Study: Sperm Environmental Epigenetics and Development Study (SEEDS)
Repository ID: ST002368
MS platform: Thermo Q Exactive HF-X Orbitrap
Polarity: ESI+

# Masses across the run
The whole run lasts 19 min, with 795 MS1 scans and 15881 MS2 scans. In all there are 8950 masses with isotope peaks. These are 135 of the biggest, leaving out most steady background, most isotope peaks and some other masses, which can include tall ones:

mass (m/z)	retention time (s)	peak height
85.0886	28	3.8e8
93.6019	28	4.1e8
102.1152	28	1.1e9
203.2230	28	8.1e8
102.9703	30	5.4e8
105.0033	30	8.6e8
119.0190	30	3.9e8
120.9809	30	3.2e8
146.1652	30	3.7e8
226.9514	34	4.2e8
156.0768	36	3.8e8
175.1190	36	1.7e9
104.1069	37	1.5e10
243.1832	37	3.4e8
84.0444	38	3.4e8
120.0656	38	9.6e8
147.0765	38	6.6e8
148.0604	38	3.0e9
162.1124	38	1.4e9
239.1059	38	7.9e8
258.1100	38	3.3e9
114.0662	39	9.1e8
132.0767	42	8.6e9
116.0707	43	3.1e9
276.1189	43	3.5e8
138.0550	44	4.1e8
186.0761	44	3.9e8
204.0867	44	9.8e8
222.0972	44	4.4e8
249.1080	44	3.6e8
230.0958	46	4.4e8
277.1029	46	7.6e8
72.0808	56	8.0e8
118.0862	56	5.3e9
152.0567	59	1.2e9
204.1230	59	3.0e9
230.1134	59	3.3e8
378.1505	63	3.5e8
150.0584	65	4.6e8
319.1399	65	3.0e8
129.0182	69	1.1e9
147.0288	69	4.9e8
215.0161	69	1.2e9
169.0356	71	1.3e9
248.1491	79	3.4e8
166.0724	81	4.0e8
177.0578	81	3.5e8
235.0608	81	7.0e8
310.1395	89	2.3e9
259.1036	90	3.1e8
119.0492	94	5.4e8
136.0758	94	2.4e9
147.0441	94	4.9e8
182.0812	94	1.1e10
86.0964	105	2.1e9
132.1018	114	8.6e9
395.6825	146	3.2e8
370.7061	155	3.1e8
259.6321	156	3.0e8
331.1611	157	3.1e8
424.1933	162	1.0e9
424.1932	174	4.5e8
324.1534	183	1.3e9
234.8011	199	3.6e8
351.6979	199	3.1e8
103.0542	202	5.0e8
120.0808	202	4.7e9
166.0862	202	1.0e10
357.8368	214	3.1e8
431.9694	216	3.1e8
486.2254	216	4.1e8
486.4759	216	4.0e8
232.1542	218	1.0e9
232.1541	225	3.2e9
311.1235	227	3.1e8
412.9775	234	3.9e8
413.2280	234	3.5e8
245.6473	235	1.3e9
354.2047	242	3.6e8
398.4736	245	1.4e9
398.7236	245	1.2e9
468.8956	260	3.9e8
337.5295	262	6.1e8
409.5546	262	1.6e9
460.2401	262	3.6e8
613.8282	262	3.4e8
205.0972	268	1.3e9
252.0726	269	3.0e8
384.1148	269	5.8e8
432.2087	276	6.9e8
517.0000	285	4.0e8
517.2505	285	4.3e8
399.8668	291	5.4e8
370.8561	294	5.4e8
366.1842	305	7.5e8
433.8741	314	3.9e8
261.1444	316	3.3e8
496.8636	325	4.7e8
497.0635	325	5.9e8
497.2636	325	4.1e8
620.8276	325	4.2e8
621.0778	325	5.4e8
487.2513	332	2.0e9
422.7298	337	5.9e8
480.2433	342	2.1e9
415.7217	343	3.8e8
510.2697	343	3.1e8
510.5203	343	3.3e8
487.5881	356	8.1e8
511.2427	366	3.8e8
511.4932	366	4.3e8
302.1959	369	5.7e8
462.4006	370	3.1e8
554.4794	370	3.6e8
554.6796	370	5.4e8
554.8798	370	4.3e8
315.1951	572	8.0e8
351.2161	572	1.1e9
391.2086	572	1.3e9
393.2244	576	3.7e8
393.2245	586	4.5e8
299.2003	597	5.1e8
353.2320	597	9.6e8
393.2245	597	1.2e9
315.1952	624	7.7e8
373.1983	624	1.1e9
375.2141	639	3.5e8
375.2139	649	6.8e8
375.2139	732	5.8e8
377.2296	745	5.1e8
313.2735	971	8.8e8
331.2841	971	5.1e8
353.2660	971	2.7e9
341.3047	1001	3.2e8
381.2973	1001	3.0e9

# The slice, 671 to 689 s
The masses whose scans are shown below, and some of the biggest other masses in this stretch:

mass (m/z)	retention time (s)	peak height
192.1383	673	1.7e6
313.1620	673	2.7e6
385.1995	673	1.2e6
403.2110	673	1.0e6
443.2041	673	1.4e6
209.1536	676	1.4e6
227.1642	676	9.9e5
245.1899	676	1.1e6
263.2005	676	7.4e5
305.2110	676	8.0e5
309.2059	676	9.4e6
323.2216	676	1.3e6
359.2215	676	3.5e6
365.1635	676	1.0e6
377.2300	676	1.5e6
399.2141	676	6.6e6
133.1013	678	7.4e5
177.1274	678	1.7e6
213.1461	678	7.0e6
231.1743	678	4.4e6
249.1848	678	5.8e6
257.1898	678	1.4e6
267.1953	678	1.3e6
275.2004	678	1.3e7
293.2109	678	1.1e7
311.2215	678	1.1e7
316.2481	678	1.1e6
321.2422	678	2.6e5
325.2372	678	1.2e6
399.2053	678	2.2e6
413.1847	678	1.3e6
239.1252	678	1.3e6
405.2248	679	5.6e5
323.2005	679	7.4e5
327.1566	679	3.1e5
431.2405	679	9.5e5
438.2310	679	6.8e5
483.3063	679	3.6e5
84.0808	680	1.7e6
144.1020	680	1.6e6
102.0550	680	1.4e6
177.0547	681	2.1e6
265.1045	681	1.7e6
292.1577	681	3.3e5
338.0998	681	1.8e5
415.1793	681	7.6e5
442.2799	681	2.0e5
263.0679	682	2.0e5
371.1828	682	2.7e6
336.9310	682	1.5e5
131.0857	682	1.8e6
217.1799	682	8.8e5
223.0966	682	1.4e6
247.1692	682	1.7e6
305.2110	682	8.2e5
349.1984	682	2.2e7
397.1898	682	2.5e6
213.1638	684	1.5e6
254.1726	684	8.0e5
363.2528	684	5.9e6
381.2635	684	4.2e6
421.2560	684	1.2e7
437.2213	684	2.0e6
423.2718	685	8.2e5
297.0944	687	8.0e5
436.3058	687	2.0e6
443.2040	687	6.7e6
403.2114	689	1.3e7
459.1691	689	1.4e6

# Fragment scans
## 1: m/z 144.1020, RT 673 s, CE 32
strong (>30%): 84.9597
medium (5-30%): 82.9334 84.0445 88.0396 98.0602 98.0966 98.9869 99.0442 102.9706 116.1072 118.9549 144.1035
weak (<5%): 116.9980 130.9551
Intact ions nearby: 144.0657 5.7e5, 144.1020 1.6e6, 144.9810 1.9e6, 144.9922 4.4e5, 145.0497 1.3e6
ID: Ion formula C7H14NO2+; adduct and structure open.

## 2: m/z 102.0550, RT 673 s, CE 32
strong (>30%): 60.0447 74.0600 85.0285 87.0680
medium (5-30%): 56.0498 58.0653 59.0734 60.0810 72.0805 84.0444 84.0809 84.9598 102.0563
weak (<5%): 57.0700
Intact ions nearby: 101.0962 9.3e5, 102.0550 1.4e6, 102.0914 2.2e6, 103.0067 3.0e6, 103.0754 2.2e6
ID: Ion C4H8NO2+, likely [M+H]+ of C4H7NO2; structure open. The spectrum may be mixed.

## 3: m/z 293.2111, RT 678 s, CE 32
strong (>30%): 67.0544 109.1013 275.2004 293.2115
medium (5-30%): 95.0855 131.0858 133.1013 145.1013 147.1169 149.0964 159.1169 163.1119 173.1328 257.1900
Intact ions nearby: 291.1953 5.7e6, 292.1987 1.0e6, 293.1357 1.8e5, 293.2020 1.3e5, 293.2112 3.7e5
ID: Ion formula C18H29O3+; adduct and structure open. (p = 1.00).
Peak formulas, by exact mass:
  m/z 67.0544 C5H7+
  m/z 95.0855 C7H11+ loss of C11H18O3
  m/z 109.1013 C8H13+ loss of C10H16O3
  m/z 131.0858 C10H11+ loss of C8H18O3
  m/z 133.1013 C10H13+ loss of C8H16O3
  m/z 145.1013 C11H13+ loss of C7H16O3
  m/z 147.1169 C11H15+ loss of C7H14O3
  m/z 149.0964 C10H13O+ loss of C8H16O2
  m/z 159.1169 C12H15+ loss of C6H14O3
  m/z 163.1119 C11H15O+ loss of C7H14O2
  m/z 173.1328 C13H17+ loss of C5H12O3
  m/z 257.1900 C18H25O+ loss of 2 H2O
  m/z 275.2004 C18H27O2+ loss of H2O
  m/z 293.2115 C18H29O3+ (precursor)

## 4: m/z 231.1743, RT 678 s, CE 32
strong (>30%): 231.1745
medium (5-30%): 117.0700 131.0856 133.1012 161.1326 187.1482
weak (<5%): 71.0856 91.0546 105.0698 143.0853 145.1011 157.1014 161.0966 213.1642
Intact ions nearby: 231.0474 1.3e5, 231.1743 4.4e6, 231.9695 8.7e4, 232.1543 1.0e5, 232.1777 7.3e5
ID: Ion formula C16H23O+; adduct and structure open. (p = 1.00).
Peak formulas, by exact mass:
  m/z 71.0856 C5H11+ loss of C11H12O
  m/z 91.0546 C7H7+ loss of C9H16O
  m/z 105.0698 C8H9+ loss of C8H14O
  m/z 117.0700 C9H9+ loss of C7H14O
  m/z 131.0856 C10H11+ loss of C6H12O
  m/z 133.1012 C10H13+ loss of C6H10O
  m/z 143.0853 C11H11+ loss of C5H12O
  m/z 145.1011 C11H13+ loss of C5H10O
  m/z 157.1014 C12H13+ loss of C4H10O
  m/z 161.0966 C11H13O+ loss of C5H10
  m/z 161.1326 C12H17+ loss of C4H6O
  m/z 187.1482 C14H19+ loss of C2H4O
  m/z 213.1642 C16H21+ loss of H2O
  m/z 231.1745 C16H23O+ (precursor)

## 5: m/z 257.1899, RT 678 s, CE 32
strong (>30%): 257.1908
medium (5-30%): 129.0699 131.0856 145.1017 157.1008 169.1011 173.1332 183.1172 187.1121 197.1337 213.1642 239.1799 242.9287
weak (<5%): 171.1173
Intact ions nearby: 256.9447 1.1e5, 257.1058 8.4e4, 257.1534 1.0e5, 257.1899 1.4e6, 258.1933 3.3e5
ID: Appears at about the same time as scan 3, and the two masses fit one molecule, C18H28O3, as [M+H]+ there and [M+H-2H2O]+ here. The ion is then C18H25O+.
Peak formulas, by exact mass:
  m/z 129.0699 C10H9+ loss of C8H16O
  m/z 131.0856 C10H11+ loss of C8H14O
  m/z 145.1017 C11H13+ loss of C7H12O
  m/z 157.1008 C12H13+ loss of C6H12O
  m/z 169.1011 C13H13+ loss of C5H12O
  m/z 171.1173 C13H15+ loss of C5H10O
  m/z 173.1332 C13H17+ loss of C5H8O
  m/z 183.1172 C14H15+ loss of C4H10O
  m/z 187.1121 C13H15O+ loss of C5H10
  m/z 213.1642 C16H21+ loss of C2H4O
  m/z 239.1799 C18H23+ loss of H2O
  m/z 257.1908 C18H25O+ (precursor)

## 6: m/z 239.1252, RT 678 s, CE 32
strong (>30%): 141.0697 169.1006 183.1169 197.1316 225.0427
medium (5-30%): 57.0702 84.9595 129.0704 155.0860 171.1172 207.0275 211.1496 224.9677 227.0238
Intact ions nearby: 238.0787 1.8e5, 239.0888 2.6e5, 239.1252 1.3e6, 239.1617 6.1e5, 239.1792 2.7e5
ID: Likely siloxane background ion. A better scan would help confirm this. (p = 0.93) The spectrum may be mixed.

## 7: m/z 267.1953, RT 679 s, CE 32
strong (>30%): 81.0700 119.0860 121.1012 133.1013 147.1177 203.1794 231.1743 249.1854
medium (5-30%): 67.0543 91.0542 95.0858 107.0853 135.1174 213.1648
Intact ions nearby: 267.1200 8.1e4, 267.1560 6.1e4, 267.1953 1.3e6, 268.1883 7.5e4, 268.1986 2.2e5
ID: Ion formula C16H27O3+; adduct and structure open. (p = 0.99).
Peak formulas, by exact mass:
  m/z 67.0543 C5H7+
  m/z 81.0700 C6H9+ loss of C10H18O3
  m/z 91.0542 C7H7+ loss of C9H20O3
  m/z 95.0858 C7H11+ loss of C9H16O3
  m/z 107.0853 C8H11+ loss of C8H16O3
  m/z 119.0860 C9H11+ loss of C7H16O3
  m/z 121.1012 C9H13+ loss of C7H14O3
  m/z 133.1013 C10H13+ loss of C6H14O3
  m/z 135.1174 C10H15+ loss of C6H12O3
  m/z 147.1177 C11H15+ loss of C5H12O3
  m/z 203.1794 C15H23+ loss of CH2O2 + H2O
  m/z 213.1648 C16H21+ loss of 3 H2O
  m/z 231.1743 C16H23O+ loss of 2 H2O
  m/z 249.1854 C16H25O2+ loss of H2O

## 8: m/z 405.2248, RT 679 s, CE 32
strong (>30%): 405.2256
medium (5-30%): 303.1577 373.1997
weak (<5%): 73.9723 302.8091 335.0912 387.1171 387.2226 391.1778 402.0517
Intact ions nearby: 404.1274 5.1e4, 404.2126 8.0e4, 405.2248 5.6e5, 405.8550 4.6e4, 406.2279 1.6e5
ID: Ion C21H34NaO6+, likely [M+Na]+ of C21H34O6; structure open. (p = 0.74).
Peak formulas, by exact mass:
  m/z 303.1577 C16H24NaO4+ loss of C5H10O2
  m/z 373.1997 C20H30NaO5+ loss of CH4O
  m/z 405.2256 C21H34NaO6+ (precursor)

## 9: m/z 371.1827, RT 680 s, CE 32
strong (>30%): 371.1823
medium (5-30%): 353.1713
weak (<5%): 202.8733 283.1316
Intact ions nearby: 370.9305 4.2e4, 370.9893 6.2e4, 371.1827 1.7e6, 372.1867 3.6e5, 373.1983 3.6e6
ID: Best ion formula, uncertain: C20H28NaO5+. (p = 0.66).
Peak formulas, by exact mass:
  m/z 283.1316 C16H20NaO3+ loss of C4H8O2
  m/z 353.1713 C20H26NaO4+ loss of H2O
  m/z 371.1823 C20H28NaO5+ (precursor)
Candidates for C20H28O5 [M+Na]+, with the chance of each:
  Isocohumulone, CC(C)=CCC(=O)C1(O)C(O)=C(C(=O)C(C)C)C(=O)C1CC=C(C)C, p=10%
  Elisapterosin A, CC1CC2C3C(C)(C)OC4(O)C(=O)C5(O)C(C)CCC1C25C(=O)C34C, p=4%
  other, p=86%

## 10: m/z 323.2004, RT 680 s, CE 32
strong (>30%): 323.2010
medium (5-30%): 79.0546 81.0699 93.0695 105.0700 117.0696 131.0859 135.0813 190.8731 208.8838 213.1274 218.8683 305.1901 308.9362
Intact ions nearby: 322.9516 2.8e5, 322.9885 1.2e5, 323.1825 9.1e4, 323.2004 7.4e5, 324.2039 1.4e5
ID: Ion formula C22H27O2+; adduct and structure open. (p = 0.99).
Peak formulas, by exact mass:
  m/z 79.0546 C6H7+
  m/z 81.0699 C6H9+
  m/z 93.0695 C7H9+
  m/z 105.0700 C8H9+
  m/z 117.0696 C9H9+
  m/z 131.0859 C10H11+ loss of C12H16O2
  m/z 135.0813 C9H11O+ loss of C13H16O
  m/z 213.1274 C15H17O+ loss of C7H10O
  m/z 305.1901 C22H25O+ loss of H2O
  m/z 323.2010 C22H27O2+ (precursor)

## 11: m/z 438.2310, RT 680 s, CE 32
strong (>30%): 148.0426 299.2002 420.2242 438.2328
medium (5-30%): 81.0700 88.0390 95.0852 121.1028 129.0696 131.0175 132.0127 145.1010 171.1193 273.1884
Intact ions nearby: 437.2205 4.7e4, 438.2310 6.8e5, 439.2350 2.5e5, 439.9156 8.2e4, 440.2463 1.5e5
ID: Ion formula C23H36NO5S+; adduct and structure open. (p = 0.97).
Peak formulas, by exact mass:
  m/z 81.0700 C6H9+
  m/z 88.0390 C3H6NO2+
  m/z 95.0852 C7H11+
  m/z 129.0696 C10H9+
  m/z 145.1010 C11H13+
  m/z 148.0426 C5H10NO2S+
  m/z 273.1884 C15H29O2S+ loss of C8H7NO3
  m/z 299.2002 C20H27O2+ loss of C3H9NO3S
  m/z 438.2328 C23H36NO5S+ (precursor)

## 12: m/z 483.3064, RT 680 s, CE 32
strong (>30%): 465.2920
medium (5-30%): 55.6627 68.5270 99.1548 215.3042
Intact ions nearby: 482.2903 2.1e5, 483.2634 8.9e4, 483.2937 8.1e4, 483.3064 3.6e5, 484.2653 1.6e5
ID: Best ion formula, uncertain: C25H43N2O7+. Another ion of the same compound would help confirm this.

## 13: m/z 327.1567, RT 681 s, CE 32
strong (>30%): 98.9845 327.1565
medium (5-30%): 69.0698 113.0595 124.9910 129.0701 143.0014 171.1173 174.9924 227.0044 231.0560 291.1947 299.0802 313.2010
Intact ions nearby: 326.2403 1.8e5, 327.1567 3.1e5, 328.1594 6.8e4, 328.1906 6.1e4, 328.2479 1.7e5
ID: Ion formula C18H24NaO4+; adduct and structure open. A better scan would help confirm this.

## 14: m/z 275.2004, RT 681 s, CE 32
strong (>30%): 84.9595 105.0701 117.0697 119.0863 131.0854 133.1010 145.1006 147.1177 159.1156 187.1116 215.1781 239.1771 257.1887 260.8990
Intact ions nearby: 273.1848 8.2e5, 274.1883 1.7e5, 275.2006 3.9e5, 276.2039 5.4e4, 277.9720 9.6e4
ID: Elutes with scan 3, and the two masses fit one molecule, C18H28O3, as [M+H]+ there and [M+H-H2O]+ here. From this scan alone: Small ions: 133.1010 C10H13+, 131.0854 C10H11+, 117.0697 C9H9+, 105.0701 C8H9+.

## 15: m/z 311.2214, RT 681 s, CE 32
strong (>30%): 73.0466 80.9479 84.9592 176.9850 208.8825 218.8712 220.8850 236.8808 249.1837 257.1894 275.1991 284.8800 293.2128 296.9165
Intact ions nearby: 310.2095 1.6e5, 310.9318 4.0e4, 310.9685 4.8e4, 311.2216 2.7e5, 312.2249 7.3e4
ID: Best ion formula, uncertain: C18H31O4+. Much of the strong signal is not assigned to this ion.

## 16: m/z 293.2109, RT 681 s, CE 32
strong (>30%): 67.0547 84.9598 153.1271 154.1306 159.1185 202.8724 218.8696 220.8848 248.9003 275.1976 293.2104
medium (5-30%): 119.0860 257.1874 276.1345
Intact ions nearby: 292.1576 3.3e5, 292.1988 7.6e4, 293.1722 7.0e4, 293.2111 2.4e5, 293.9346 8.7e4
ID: Comes out with scan 15, and the two masses fit one molecule, C18H30O4, as [M+H]+ there and [M+H-H2O]+ here. The ion is then C18H29O3+.

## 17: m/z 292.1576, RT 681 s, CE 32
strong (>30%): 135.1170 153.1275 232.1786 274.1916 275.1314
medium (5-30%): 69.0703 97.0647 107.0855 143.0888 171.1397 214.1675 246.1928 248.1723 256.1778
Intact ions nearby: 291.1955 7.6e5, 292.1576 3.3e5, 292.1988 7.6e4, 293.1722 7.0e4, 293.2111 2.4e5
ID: Best ion formula, uncertain: C13H26NO4S+. (p = 0.57).
Peak formulas, by exact mass:
  m/z 69.0703 C5H9+
  m/z 97.0647 C6H9O+ loss of C7H17NO3S
  m/z 107.0855 C8H11+
  m/z 135.1170 C10H15+
  m/z 143.0888 C8H15S+ loss of C5H11NO4
  m/z 153.1275 C10H17O+ loss of C3H9NO3S
  m/z 275.1314 C13H23O4S+ loss of NH3

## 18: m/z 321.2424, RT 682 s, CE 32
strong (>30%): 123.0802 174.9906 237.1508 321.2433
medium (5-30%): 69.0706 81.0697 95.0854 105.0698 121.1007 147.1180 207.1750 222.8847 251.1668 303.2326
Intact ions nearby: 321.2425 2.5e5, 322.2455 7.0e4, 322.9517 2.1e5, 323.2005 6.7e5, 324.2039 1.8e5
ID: Best ion formula, uncertain: C20H33O3+. This spectrum alone may not be enough to confirm it.

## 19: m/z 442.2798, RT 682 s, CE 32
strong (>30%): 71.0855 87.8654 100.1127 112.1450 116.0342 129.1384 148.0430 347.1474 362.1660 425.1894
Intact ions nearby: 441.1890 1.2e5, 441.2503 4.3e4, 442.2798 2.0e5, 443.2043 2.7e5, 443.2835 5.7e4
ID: Best ion formula, uncertain: C23H40NO7+. A better scan would help confirm this. Much of the strong signal is not assigned to this ion.

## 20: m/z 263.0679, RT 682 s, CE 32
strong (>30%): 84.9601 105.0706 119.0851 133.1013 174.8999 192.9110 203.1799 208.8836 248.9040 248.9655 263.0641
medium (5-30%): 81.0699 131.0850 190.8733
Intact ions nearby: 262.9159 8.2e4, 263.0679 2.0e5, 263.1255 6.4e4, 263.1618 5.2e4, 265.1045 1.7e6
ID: Small ions: 119.0851 C9H11+, 81.0699 C6H9+. The spectrum may be mixed.

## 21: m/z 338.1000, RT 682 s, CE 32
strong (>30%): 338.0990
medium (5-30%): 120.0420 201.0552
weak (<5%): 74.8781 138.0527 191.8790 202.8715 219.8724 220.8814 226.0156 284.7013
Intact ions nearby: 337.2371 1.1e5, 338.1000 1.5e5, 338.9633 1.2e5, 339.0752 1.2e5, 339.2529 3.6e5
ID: Not annotated.

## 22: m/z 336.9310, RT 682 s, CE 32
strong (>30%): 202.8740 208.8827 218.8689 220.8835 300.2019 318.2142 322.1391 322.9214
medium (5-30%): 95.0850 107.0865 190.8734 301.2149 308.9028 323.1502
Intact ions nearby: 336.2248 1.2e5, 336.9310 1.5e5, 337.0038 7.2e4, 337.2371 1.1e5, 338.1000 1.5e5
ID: Likely inorganic or metal-containing ion. (p = 0.80) The spectrum may be mixed.

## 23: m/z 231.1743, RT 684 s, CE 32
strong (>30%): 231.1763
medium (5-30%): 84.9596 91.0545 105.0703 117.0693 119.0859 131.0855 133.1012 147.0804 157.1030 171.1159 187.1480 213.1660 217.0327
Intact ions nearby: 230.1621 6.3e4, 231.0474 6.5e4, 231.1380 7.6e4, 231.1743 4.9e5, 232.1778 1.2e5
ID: Comes out with scan 7, and the two masses fit one molecule, C16H26O3, as [M+H]+ there and [M+H-2H2O]+ here. Without that clue: Small ions: 133.1012 C10H13+, 131.0855 C10H11+, 119.0859 C9H11+, 105.0703 C8H9+, 91.0545 C7H7+. Commonly read as 91.0545 (benzyl or tropylium), though other structures fit.

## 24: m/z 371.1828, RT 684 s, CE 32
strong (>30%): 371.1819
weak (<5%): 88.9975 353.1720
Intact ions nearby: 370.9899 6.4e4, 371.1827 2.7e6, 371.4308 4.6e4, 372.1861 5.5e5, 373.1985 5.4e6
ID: Best ion formula, uncertain: C20H28NaO5+. (p = 0.81).
Peak formulas, by exact mass:
  m/z 353.1720 C20H26NaO4+ loss of H2O
  m/z 371.1819 C20H28NaO5+ (precursor)

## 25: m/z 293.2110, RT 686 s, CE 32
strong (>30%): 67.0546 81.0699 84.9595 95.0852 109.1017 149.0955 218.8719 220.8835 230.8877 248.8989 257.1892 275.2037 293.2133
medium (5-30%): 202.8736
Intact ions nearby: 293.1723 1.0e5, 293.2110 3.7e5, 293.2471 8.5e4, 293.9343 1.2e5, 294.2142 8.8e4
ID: Elutes with scan 15, and the two masses fit one molecule, C18H30O4, as [M+H]+ there and [M+H-H2O]+ here. Without that clue: Precursor loses 2 H2O to 257.1892. Small ions: 109.1017 C8H13+, 95.0852 C7H11+, 81.0699 C6H9+, 67.0546 C5H7+. The spectrum may be mixed.

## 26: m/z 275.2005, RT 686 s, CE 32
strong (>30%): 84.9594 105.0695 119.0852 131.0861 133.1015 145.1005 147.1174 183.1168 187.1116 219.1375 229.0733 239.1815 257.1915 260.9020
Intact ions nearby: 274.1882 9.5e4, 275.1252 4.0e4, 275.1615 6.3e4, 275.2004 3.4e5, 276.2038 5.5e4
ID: Elutes with scan 3, and the two masses fit one molecule, C18H28O3, as [M+H]+ there and [M+H-H2O]+ here. From this scan alone: Precursor loses C4H8 to 219.1375. Small ions: 147.1174 C11H15+, 133.1015 C10H13+, 131.0861 C10H11+, 119.0852 C9H11+, 105.0695 C8H9+.

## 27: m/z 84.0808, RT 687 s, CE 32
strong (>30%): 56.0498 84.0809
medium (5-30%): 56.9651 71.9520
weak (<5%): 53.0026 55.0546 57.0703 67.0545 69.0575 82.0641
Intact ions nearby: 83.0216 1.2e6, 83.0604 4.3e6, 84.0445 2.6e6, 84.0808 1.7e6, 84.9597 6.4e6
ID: Ion formula C5H10N+; adduct and structure open. (p = 1.00).
Peak formulas, by exact mass:
  m/z 55.0546 C4H7+ loss of CH3N
  m/z 56.0498 C3H6N+ loss of C2H4
  m/z 67.0545 C5H7+ loss of NH3
  m/z 84.0809 C5H10N+ (precursor)
Candidates, with the chance of each:
  Prolinol, OCC1CCCN1 as [M+H-H2O]+, p=18%
  piperidin-3-ol, OC1CCCNC1 as [M+H-H2O]+, p=10%
  Tetrahydropyridine, C1=CNCCC1 as [M+H]+, p=5%
  other, p=67%

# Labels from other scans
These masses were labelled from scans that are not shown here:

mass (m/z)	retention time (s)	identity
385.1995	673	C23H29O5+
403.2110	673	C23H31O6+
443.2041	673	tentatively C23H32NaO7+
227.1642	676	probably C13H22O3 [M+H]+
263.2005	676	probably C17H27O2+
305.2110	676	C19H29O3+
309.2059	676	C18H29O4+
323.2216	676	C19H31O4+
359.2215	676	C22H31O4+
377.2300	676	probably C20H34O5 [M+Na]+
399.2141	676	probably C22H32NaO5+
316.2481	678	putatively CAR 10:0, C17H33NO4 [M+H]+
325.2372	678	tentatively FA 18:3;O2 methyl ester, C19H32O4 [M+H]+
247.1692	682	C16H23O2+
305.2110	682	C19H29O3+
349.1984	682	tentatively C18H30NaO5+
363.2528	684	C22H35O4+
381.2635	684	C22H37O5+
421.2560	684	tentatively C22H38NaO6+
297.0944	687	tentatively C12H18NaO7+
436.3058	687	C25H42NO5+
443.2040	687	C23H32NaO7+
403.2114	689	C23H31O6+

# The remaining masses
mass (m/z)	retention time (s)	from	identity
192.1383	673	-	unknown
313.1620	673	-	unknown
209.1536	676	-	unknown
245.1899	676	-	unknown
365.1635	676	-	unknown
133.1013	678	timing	probably an in-source fragment of the molecule that gives 267.1953 (C16H26O3)
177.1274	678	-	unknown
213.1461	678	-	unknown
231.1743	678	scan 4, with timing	probably [M+H-2H2O]+ of the molecule that gives 267.1953 (C16H26O3)
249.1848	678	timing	probably [M+H-H2O]+ of the molecule that gives 267.1953 (C16H26O3)
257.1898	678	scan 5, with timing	C18H25O+, probably an in-source fragment of the molecule that gives 311.2215 (tentatively C18H30O4)
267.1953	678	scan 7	C16H27O3+, which with 249.1848, 231.1743 and 133.1013 fits [M+H]+ of C16H26O3
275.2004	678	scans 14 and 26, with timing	probably [M+H-2H2O]+ of the molecule that gives 311.2215 (tentatively C18H30O4)
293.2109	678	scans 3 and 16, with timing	probably [M+H-H2O]+ of the molecule that gives 311.2215 (tentatively C18H30O4)
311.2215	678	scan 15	tentatively C18H31O4+ (the spectrum may be mixed), which with 293.2109, 275.2004 and 257.1898 fits [M+H]+ of C18H30O4
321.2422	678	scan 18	tentatively C20H33O3+
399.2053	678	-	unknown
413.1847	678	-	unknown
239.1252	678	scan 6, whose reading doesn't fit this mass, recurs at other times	unknown (perhaps background, or a peak's tail)
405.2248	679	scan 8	probably C21H34O6 [M+Na]+
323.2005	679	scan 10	C22H27O2+
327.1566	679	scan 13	probably C18H24NaO4+
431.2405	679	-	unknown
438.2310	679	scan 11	C23H36NO5S+
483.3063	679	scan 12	tentatively C25H43N2O7+
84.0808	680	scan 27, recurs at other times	C5H10N+ (perhaps background, or a peak's tail)
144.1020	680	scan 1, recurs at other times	probably C7H14NO2+ (perhaps background, or a peak's tail)
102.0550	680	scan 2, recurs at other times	probably C4H7NO2 [M+H]+ (the spectrum may be mixed) (perhaps background, or a peak's tail)
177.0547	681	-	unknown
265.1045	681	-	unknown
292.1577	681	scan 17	tentatively C13H26NO4S+
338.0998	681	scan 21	unknown
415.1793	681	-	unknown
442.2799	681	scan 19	tentatively C23H40NO7+ (the spectrum may be mixed)
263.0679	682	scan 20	unknown
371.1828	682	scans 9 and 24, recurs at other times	tentatively C20H28NaO5+ (perhaps background, or a peak's tail)
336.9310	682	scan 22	probably an inorganic or metal-containing ion
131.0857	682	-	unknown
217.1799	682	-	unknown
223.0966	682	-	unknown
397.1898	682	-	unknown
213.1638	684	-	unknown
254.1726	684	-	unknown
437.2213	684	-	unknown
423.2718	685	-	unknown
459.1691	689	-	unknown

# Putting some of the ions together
- At 678 s, 4 masses probably come from one molecule, C18H30O4: 311.2215 [M+H]+, 293.2109 [M+H-H2O]+, 275.2004 [M+H-2H2O]+ and 257.1898 fragment.
- At 678 s, 4 masses probably come from one molecule, C16H26O3: 267.1953 [M+H]+, 249.1848 [M+H-H2O]+, 231.1743 [M+H-2H2O]+ and 133.1013 fragment.